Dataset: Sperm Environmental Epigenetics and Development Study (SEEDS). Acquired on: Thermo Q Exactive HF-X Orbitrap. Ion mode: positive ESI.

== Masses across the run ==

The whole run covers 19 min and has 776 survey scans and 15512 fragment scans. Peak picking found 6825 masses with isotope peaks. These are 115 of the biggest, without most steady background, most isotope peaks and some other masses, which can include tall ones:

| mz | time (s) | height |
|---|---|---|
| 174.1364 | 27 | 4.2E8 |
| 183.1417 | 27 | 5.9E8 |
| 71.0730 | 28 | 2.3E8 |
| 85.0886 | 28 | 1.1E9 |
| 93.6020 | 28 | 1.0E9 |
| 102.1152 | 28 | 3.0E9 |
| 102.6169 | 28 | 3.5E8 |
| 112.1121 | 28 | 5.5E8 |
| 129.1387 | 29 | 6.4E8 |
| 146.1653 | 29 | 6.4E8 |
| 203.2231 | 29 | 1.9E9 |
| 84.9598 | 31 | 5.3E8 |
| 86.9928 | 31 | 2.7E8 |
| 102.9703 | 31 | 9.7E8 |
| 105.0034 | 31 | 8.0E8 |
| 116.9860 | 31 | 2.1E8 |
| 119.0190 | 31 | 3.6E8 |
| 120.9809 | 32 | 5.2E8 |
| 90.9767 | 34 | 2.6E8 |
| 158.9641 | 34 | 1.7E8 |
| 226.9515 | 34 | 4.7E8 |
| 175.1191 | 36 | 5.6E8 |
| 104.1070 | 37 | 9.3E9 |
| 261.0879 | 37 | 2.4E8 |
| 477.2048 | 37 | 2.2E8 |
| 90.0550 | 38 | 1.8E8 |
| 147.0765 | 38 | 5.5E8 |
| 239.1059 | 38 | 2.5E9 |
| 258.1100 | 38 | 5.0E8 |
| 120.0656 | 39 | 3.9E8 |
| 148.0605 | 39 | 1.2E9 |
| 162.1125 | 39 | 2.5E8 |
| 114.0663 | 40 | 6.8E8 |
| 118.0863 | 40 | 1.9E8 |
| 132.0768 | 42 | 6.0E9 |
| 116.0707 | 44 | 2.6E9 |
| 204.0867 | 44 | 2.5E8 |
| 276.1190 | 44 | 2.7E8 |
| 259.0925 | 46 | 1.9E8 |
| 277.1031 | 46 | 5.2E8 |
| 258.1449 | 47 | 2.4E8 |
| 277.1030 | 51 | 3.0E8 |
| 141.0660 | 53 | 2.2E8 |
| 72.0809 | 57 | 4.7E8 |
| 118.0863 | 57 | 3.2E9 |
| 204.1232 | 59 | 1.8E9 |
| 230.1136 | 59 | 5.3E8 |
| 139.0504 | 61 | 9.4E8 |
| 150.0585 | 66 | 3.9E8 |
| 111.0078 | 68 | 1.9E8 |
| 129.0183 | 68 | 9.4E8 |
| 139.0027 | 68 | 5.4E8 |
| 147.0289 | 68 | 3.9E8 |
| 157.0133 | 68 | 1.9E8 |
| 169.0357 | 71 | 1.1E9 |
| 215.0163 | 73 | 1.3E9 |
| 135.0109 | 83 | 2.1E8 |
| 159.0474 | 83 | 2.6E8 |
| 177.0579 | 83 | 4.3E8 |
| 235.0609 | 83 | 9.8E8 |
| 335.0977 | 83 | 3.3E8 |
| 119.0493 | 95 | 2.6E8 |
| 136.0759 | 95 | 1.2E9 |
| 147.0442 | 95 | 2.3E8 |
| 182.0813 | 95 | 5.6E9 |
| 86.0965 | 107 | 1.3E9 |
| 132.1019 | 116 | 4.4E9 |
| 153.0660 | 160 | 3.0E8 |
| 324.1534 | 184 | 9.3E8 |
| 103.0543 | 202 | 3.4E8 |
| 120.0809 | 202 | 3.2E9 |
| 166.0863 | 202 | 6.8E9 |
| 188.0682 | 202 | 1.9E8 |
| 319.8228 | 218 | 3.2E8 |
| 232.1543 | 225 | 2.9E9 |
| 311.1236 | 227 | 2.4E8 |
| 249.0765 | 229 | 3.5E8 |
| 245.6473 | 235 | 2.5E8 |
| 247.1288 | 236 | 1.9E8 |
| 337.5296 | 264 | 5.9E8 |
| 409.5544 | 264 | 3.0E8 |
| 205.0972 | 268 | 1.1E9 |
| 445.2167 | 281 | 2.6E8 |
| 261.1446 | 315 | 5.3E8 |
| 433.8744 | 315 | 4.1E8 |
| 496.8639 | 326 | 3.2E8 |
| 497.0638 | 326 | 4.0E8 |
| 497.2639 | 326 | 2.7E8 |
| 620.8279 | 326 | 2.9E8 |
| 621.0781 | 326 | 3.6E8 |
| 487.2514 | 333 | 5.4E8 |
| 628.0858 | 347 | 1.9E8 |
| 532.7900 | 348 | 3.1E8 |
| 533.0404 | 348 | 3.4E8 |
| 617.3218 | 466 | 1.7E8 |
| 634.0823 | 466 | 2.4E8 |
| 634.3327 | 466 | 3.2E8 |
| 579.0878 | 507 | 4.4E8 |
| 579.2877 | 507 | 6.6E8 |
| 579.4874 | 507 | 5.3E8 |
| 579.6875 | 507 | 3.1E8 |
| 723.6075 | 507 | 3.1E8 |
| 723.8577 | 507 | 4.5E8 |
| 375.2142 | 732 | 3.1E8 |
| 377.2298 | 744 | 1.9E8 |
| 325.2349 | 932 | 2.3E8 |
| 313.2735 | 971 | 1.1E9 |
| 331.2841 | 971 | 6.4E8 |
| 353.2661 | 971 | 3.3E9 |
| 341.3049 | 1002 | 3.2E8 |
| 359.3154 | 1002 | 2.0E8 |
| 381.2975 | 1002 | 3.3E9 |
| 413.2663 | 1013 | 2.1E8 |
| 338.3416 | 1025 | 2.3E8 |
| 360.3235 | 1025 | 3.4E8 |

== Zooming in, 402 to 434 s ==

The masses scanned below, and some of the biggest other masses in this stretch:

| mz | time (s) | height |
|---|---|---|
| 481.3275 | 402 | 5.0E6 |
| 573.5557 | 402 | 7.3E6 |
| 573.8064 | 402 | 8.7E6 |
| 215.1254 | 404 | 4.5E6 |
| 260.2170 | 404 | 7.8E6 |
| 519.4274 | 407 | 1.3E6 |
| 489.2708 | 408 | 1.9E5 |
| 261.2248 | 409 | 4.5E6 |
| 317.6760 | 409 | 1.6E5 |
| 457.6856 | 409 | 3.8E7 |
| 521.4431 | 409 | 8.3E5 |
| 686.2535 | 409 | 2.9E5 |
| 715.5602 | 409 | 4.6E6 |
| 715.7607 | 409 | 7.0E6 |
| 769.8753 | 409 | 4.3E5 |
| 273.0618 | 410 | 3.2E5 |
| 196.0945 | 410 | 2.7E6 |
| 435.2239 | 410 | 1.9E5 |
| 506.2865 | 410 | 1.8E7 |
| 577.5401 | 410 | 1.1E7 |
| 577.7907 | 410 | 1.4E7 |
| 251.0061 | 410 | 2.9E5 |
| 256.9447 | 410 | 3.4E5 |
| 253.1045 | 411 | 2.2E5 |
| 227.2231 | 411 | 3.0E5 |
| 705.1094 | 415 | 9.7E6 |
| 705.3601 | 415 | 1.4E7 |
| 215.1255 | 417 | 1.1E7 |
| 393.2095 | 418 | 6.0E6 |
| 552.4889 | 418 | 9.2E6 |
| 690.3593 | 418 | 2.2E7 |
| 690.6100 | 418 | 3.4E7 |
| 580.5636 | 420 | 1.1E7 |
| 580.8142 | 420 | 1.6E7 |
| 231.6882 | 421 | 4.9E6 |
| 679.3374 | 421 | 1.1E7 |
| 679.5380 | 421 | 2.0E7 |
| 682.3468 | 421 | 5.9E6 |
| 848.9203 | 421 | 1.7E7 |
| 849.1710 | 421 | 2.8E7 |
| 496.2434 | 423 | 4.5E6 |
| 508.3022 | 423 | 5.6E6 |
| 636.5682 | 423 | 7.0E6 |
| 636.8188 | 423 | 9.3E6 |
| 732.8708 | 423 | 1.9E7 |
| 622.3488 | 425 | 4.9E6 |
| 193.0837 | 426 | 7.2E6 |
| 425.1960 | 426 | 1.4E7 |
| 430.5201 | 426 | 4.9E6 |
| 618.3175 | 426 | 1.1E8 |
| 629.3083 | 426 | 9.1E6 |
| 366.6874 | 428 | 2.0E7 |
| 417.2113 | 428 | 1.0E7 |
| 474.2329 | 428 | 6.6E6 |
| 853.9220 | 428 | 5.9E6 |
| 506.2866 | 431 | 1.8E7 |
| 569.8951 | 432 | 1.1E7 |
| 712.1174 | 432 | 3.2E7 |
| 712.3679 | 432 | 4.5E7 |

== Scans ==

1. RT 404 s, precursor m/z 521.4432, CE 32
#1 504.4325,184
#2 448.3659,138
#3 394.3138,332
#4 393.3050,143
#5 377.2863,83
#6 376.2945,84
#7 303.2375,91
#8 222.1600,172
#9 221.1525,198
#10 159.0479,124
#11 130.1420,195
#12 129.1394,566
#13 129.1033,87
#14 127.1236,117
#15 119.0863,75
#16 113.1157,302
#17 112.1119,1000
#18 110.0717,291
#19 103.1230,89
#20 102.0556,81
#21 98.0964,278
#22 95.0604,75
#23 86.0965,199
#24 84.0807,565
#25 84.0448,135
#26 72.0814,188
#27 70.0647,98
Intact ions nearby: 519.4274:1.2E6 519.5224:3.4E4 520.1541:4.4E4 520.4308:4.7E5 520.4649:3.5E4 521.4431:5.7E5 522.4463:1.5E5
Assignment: Fragments with one fitting formula: 127.1236 C7H15N2+, 112.1119 C7H14N+, 110.0717 C5H8N3+, 103.1230 C5H15N2+, 102.0556 C4H8NO2+, 98.0964 C6H12N+, 95.0604 C5H7N2+, 86.0965 C5H12N+, 84.0807 C5H10N+, 84.0448 C4H6NO+, 70.0647 C4H8N+. Often a marker: 110.0717 (histidine immonium), 86.0965 (leucine or isoleucine immonium), 84.0807 (lysine or pipecolate immonium); isomers are possible. No confident formula. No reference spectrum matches.

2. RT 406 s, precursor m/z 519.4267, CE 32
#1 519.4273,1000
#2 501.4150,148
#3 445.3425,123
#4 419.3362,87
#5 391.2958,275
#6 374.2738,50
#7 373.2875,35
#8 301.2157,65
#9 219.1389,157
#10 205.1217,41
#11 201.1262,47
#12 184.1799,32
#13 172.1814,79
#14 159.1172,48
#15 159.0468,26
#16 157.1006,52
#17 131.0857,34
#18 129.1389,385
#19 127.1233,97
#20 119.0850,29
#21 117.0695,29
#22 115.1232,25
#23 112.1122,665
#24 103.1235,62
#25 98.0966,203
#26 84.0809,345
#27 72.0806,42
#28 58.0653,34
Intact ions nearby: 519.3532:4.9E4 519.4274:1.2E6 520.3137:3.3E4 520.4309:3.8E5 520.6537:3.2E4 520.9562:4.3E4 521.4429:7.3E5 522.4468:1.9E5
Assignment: Fragments with one fitting formula: 172.1814 C9H22N3+, 159.1172 C12H15+, 131.0857 C10H11+, 129.1389 C7H17N2+, 127.1233 C7H15N2+, 112.1122 C7H14N+, 103.1235 C5H15N2+, 98.0966 C6H12N+, 84.0809 C5H10N+, 72.0806 C4H10N+, 58.0653 C3H8N+. Often a marker: 84.0809 (lysine or pipecolate immonium); isomers are possible. Tentative formulas, best first: C30H55N4O3+ 0.45. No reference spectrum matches.

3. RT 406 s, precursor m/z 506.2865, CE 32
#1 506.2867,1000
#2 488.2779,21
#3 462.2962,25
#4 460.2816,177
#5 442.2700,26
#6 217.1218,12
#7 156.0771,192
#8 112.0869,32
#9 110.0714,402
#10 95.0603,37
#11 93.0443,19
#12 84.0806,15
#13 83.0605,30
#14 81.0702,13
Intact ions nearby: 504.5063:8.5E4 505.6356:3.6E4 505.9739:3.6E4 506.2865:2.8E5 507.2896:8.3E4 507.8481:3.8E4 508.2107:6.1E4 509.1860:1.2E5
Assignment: C26H40N3O7+; most likely C26H39N3O7 as [M+H]+. No structure assigned. Confidence 0.86.
Fragment ions: 83.0605: C4H7N2+ | 93.0443: C5H5N2+ | 95.0603: C5H7N2+ | 110.0714: C5H8N3+ | 112.0869: C5H10N3+ | 156.0771: C6H10N3O2+ | 442.2700: C25H36N3O4+ (loss of CH2O2 + H2O) | 460.2816: C25H38N3O5+ (loss of CH2O2) | 462.2962: C25H40N3O5+ (loss of CO2) | 506.2867: C26H40N3O7+ precursor

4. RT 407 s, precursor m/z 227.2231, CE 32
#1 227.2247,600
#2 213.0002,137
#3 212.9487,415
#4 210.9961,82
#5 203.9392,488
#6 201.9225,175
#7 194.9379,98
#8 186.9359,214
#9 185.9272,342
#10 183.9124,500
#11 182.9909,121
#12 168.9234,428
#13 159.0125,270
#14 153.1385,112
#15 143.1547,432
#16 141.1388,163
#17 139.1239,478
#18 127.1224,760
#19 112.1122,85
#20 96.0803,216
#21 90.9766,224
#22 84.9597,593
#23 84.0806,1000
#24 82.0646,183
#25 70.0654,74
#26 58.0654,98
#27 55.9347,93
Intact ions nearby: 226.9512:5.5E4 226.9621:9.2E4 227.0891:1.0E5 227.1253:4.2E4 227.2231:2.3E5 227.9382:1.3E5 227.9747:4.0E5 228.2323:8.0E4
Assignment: Best ion formula, uncertain: C12H27N4+. The spectrum may be mixed.

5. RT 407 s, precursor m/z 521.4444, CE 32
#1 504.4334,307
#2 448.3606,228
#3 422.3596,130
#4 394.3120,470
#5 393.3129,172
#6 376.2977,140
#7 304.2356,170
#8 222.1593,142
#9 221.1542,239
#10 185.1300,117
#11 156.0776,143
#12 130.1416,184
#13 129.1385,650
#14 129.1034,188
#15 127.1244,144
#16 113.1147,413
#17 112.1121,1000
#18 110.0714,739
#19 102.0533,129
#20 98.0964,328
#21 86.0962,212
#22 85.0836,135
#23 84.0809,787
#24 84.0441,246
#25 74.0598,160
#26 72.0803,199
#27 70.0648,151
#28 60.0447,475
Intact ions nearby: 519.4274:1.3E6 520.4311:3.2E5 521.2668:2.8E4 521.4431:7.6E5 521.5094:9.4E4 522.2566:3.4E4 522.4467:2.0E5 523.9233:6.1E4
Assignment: Fragments with one fitting formula: 129.1385 C7H17N2+, 112.1121 C7H14N+, 110.0714 C5H8N3+, 98.0964 C6H12N+, 86.0962 C5H12N+, 84.0809 C5H10N+, 84.0441 C4H6NO+, 74.0598 C3H8NO+, 72.0803 C4H10N+, 70.0648 C4H8N+, 60.0447 C2H6NO+. Often a marker: 110.0714 (histidine immonium), 86.0962 (leucine or isoleucine immonium), 84.0809 (lysine or pipecolate immonium); isomers are possible. No confident formula. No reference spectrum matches.

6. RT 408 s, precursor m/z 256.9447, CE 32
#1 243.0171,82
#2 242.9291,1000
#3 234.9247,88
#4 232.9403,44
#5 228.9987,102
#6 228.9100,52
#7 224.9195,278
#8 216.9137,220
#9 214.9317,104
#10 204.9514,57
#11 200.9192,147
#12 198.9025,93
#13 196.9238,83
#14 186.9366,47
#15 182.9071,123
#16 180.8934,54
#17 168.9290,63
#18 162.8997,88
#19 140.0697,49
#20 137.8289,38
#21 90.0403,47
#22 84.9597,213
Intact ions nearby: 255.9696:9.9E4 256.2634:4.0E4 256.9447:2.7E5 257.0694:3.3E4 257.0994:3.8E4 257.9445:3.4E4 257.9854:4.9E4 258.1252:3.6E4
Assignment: Likely inorganic or metal-containing ion. Confidence 0.80.

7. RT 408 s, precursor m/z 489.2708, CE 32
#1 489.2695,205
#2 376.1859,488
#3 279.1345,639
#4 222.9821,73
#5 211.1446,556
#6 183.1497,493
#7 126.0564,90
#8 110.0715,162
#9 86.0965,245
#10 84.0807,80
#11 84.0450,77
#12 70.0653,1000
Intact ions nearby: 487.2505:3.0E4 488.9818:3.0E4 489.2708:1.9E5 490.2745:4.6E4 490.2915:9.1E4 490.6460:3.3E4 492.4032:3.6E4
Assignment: C25H37N4O6+; most likely C25H36N4O6 as [M+H]+. No structure assigned. Confidence 0.92. Class: Polypeptides.
Structure candidates for C25H36N4O6 [M+H]+, most likely first: CCC(C)C(N)C(=O)N1CCCC1C(=O)N1CCCC1C(=O)NC(Cc1ccc(O)cc1)C(=O)O (in silico): 0.09 | CC(C)CC(N)C(=O)N1CCCC1C(=O)N1CCCC1C(=O)NC(Cc1ccc(O)cc1)C(=O)O (in silico): 0.07 | none of these: 0.84
Fragment ions: 70.0653: C4H8N+ | 84.0450: C4H6NO+ | 84.0807: C5H10N+ | 86.0965: C5H12N+ | 110.0715: C5H8N3+ | 183.1497: C10H19N2O+ | 211.1446: C11H19N2O2+ | 279.1345: C14H19N2O4+ | 376.1859: C19H26N3O5+ (loss of C6H11NO) | 489.2695: C25H37N4O6+ precursor

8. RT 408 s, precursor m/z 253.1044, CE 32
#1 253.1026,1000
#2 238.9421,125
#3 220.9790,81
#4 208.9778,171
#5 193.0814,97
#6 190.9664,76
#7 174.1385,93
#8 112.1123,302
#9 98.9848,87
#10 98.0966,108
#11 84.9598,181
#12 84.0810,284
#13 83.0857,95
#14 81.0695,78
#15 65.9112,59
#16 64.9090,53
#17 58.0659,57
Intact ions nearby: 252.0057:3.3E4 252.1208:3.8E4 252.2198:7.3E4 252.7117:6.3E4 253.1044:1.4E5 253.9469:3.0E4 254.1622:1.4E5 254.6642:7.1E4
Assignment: Likely inorganic or metal-containing ion. A better scan would help confirm this. Confidence 0.78.

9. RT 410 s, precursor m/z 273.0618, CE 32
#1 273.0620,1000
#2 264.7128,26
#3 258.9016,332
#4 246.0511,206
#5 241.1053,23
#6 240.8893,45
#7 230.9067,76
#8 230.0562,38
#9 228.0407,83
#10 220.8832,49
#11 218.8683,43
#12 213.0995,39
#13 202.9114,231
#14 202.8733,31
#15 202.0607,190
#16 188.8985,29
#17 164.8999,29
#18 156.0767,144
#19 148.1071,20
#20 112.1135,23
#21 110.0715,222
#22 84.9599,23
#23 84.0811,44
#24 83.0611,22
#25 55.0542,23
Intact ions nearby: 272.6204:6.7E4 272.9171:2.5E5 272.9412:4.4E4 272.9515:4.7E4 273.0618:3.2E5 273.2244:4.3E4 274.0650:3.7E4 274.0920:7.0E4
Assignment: Mass differences fit HCN to 246.0511. Fragments with one fitting formula: 84.0811 C5H10N+, 55.0542 C4H7+. No confident formula. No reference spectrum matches. The spectrum may be mixed.

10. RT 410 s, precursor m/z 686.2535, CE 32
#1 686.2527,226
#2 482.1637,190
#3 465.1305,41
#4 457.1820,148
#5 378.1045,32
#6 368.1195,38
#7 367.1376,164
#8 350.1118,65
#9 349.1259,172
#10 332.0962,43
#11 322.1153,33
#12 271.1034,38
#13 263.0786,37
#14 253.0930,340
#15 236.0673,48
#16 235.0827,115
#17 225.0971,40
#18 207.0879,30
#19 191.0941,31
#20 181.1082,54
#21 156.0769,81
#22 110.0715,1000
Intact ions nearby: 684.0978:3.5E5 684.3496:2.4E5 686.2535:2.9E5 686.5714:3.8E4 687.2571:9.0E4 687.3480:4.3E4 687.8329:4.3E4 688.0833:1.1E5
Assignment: C29H36N9O11+; most likely C29H35N9O11 as [M+H]+. No structure assigned. Confidence 0.99. Class: Polypeptides.
Structure candidates for C29H35N9O11 [M+H]+, most likely first: NC(=O)CC(N)C(=O)NC(CC(=O)O)C(=O)NC(Cc1cnc[nH]1)C(=O)NC(CC(=O)O)C(=O)NC(Cc1c[nH]c2ccccc12)C(=O)O (in silico): 0.11 | none of these: 0.89
Fragment ions: 110.0715: C5H8N3+ | 156.0769: C6H10N3O2+ | 181.1082: C8H13N4O+ | 225.0971: C8H17O7+ | 235.0827: C10H11N4O3+ | 332.0962: C9H14N7O7+ | 349.1259: C14H17N6O5+ | 350.1118: C15H12N9O2+ | 465.1305: C24H21N2O8+ | 482.1637: C18H24N7O9+ | 686.2527: C29H36N9O11+ precursor

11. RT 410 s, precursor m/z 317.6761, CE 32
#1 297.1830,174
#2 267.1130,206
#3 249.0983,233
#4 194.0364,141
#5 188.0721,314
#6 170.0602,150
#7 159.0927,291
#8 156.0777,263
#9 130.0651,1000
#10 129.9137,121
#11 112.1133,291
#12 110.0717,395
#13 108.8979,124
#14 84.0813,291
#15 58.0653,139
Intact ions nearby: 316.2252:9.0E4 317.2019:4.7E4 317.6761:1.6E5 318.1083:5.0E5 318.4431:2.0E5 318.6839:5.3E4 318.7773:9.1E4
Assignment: Fragments with one fitting formula: 110.0717 C5H8N3+, 84.0813 C5H10N+, 58.0653 C3H8N+. Often a marker: 110.0717 (histidine immonium), 84.0813 (lysine or pipecolate immonium); isomers are possible. No confident formula. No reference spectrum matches. The spectrum may be mixed.

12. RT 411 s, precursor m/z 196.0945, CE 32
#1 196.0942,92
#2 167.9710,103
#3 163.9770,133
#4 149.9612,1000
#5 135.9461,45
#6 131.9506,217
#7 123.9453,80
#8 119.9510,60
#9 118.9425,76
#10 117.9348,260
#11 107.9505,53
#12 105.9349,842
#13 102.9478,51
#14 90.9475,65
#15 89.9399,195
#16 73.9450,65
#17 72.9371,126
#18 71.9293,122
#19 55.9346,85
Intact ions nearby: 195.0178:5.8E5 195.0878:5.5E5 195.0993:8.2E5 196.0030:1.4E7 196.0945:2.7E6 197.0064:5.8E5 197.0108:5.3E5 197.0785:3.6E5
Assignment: Likely inorganic or metal-containing ion. Confidence 0.80. The spectrum may be mixed.

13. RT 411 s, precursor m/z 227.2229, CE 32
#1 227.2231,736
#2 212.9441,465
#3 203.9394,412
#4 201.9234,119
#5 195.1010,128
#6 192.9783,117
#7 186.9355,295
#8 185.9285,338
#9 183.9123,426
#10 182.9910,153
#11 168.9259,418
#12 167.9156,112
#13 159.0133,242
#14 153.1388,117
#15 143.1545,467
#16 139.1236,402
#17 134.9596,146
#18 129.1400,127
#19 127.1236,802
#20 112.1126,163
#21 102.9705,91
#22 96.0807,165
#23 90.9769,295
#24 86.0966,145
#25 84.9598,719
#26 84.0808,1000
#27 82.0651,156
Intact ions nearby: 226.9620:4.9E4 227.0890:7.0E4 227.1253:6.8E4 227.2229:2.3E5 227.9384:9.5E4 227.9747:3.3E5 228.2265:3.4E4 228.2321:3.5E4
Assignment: Best ion formula, uncertain: C12H27N4+. The spectrum may be mixed.

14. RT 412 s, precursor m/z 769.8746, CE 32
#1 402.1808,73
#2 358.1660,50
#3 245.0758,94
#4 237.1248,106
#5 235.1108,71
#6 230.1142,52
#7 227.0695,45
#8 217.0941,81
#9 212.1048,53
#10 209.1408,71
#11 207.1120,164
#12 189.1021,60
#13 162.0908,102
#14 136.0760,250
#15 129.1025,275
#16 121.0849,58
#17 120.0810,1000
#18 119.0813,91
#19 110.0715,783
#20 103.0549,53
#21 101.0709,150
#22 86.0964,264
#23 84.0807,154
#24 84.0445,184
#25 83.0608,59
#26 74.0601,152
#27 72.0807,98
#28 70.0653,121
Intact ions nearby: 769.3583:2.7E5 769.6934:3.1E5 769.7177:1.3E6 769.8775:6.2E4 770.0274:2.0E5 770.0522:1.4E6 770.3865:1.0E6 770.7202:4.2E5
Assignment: Fragments with one fitting formula: 136.0760 C8H10NO+, 129.1025 C6H13N2O+, 120.0810 C8H10N+, 119.0813 C4H11N2O2+, 110.0715 C5H8N3+, 101.0709 C4H9N2O+, 86.0964 C5H12N+, 84.0807 C5H10N+, 84.0445 C4H6NO+, 83.0608 C4H7N2+, 74.0601 C3H8NO+, 72.0807 C4H10N+, 70.0653 C4H8N+. Often a marker: 136.0760 (tyrosine immonium), 120.0810 (phenylalanine immonium), 110.0715 (histidine immonium); isomers are possible. No confident formula. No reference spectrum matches. The spectrum may be mixed.

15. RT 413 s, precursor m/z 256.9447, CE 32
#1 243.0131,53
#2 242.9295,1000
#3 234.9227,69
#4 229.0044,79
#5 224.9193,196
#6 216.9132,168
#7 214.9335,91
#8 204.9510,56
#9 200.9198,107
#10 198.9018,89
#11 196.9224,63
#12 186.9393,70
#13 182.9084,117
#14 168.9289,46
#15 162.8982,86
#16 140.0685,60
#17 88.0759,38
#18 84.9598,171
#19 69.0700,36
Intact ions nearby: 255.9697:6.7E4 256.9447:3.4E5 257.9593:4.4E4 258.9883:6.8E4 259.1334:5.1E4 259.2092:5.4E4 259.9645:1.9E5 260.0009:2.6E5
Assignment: Likely inorganic or metal-containing ion. Confidence 0.80.

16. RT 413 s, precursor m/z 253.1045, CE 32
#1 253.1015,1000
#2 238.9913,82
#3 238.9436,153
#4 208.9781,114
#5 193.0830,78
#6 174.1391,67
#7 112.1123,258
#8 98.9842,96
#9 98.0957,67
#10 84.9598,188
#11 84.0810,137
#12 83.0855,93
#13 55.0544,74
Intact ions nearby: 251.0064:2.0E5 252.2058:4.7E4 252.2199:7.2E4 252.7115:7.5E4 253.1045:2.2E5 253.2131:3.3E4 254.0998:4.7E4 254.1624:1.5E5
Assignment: Likely inorganic or metal-containing ion. A better scan would help confirm this. Confidence 0.78.

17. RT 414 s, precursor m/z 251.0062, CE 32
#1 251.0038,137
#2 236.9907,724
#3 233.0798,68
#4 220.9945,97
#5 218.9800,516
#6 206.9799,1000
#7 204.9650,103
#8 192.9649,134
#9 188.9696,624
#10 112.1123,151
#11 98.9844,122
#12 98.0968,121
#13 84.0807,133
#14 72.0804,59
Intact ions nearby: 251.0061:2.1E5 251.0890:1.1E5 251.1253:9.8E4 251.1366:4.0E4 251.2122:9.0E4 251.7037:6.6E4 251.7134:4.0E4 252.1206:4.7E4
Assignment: Likely inorganic or metal-containing ion. Confidence 0.80. The spectrum may be mixed.

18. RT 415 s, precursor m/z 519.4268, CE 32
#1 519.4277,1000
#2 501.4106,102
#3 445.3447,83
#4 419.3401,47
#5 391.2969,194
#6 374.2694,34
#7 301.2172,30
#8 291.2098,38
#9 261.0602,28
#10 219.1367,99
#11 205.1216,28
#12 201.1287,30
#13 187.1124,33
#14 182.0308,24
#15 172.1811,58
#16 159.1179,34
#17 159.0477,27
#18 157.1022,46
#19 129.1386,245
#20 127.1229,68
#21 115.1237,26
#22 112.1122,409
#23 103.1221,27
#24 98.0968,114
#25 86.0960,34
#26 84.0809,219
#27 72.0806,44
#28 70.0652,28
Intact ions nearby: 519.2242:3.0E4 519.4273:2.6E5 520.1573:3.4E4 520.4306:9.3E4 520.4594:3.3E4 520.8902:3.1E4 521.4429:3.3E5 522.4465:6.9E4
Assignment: Fragments with one fitting formula: 172.1811 C9H22N3+, 129.1386 C7H17N2+, 127.1229 C7H15N2+, 112.1122 C7H14N+, 98.0968 C6H12N+, 86.0960 C5H12N+, 84.0809 C5H10N+, 72.0806 C4H10N+, 70.0652 C4H8N+. Often a marker: 84.0809 (lysine or pipecolate immonium); isomers are possible. Tentative formulas, best first: C30H55N4O3+ 0.16. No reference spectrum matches.

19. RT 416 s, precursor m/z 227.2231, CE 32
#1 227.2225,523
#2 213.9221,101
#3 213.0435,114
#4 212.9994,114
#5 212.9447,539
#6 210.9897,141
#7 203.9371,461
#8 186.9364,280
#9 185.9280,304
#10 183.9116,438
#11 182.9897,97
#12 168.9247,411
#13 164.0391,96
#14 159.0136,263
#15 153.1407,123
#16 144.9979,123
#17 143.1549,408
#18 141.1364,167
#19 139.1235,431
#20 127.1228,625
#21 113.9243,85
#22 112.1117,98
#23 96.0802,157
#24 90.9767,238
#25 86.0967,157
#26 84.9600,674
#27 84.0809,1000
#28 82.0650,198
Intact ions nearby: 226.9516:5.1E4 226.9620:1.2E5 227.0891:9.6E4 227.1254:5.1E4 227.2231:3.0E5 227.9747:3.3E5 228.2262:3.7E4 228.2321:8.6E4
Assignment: Best ion formula, uncertain: C12H27N4+. The spectrum may be mixed.

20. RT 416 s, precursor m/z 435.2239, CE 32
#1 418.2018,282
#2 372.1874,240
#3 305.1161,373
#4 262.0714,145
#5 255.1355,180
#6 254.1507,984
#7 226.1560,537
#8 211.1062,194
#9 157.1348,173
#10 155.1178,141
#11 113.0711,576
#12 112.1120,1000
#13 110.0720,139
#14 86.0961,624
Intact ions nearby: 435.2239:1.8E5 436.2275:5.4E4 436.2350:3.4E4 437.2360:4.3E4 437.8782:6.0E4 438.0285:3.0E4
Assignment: Fragments with one fitting formula: 155.1178 C8H15N2O+, 113.0711 C5H9N2O+, 112.1120 C7H14N+, 86.0961 C5H12N+. Often a marker: 86.0961 (leucine or isoleucine immonium); isomers are possible. No confident formula. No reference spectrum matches.

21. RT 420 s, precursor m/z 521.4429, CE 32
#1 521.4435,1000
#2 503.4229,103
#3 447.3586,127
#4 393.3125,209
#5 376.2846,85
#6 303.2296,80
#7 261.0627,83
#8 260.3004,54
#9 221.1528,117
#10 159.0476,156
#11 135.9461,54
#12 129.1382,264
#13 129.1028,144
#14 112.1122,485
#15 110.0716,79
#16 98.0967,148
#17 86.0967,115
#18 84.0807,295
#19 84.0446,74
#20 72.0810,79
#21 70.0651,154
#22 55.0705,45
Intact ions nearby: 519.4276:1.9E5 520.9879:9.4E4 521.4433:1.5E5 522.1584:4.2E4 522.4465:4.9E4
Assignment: Fragments with one fitting formula: 129.1028 C6H13N2O+, 112.1122 C7H14N+, 110.0716 C5H8N3+, 98.0967 C6H12N+, 86.0967 C5H12N+, 84.0807 C5H10N+, 84.0446 C4H6NO+, 72.0810 C4H10N+, 70.0651 C4H8N+. Often a marker: 110.0716 (histidine immonium), 86.0967 (leucine or isoleucine immonium), 84.0807 (lysine or pipecolate immonium); isomers are possible. No confident formula. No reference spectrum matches.

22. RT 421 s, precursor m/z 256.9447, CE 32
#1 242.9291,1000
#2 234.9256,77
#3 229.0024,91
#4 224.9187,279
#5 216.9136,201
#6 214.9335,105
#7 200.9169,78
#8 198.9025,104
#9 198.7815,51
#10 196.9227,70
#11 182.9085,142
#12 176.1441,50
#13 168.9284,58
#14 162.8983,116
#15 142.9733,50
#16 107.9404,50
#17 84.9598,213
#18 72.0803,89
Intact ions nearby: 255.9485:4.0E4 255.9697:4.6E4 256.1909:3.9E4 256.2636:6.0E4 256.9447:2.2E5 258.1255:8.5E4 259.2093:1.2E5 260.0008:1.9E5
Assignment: Likely inorganic or metal-containing ion. Confidence 0.80.

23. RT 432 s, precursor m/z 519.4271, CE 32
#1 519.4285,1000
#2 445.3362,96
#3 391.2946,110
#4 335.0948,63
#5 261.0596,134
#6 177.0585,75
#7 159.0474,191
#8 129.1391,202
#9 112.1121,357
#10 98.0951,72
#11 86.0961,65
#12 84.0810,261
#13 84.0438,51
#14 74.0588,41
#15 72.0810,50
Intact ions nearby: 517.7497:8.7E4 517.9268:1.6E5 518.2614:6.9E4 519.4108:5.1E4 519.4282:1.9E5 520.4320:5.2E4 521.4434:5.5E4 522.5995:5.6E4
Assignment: Fragments with one fitting formula: 129.1391 C7H17N2+, 112.1121 C7H14N+, 86.0961 C5H12N+, 84.0810 C5H10N+, 72.0810 C4H10N+. Often a marker: 86.0961 (leucine or isoleucine immonium), 84.0810 (lysine or pipecolate immonium); isomers are possible. Tentative formulas, best first: C30H55N4O3+ 0.23. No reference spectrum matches.

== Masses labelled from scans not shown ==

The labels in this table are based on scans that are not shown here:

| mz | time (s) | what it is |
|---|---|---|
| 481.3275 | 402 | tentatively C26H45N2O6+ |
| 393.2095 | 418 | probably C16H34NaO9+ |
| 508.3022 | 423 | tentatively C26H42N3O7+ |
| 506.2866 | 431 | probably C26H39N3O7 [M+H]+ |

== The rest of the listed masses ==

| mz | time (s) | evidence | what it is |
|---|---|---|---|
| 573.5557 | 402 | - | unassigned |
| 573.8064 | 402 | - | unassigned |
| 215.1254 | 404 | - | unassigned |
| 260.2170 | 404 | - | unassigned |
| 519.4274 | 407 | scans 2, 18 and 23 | unassigned |
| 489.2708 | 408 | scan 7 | probably C25H36N4O6 [M+H]+ |
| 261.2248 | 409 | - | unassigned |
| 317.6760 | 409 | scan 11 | unassigned |
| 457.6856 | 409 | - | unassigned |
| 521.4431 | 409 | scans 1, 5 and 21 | unassigned |
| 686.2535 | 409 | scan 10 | probably C29H35N9O11 [M+H]+ |
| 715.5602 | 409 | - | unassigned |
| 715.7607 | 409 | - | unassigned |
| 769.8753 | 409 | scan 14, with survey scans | probably an isotope peak of 769.3743 |
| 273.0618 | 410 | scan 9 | unassigned |
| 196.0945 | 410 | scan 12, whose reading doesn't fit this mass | unassigned |
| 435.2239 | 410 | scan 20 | unassigned |
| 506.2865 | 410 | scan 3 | probably C26H39N3O7 [M+H]+ |
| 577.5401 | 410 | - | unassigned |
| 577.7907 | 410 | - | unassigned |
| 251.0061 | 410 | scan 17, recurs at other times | probably an inorganic or metal-containing ion (perhaps background, or a peak's tail) |
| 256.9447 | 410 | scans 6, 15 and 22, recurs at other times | probably an inorganic or metal-containing ion (perhaps background, or a peak's tail) |
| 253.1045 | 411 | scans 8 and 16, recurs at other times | probably an inorganic or metal-containing ion (perhaps background, or a peak's tail) |
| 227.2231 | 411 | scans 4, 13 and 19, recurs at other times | tentatively C12H27N4+ (the spectrum may be mixed) (perhaps background, or a peak's tail) |
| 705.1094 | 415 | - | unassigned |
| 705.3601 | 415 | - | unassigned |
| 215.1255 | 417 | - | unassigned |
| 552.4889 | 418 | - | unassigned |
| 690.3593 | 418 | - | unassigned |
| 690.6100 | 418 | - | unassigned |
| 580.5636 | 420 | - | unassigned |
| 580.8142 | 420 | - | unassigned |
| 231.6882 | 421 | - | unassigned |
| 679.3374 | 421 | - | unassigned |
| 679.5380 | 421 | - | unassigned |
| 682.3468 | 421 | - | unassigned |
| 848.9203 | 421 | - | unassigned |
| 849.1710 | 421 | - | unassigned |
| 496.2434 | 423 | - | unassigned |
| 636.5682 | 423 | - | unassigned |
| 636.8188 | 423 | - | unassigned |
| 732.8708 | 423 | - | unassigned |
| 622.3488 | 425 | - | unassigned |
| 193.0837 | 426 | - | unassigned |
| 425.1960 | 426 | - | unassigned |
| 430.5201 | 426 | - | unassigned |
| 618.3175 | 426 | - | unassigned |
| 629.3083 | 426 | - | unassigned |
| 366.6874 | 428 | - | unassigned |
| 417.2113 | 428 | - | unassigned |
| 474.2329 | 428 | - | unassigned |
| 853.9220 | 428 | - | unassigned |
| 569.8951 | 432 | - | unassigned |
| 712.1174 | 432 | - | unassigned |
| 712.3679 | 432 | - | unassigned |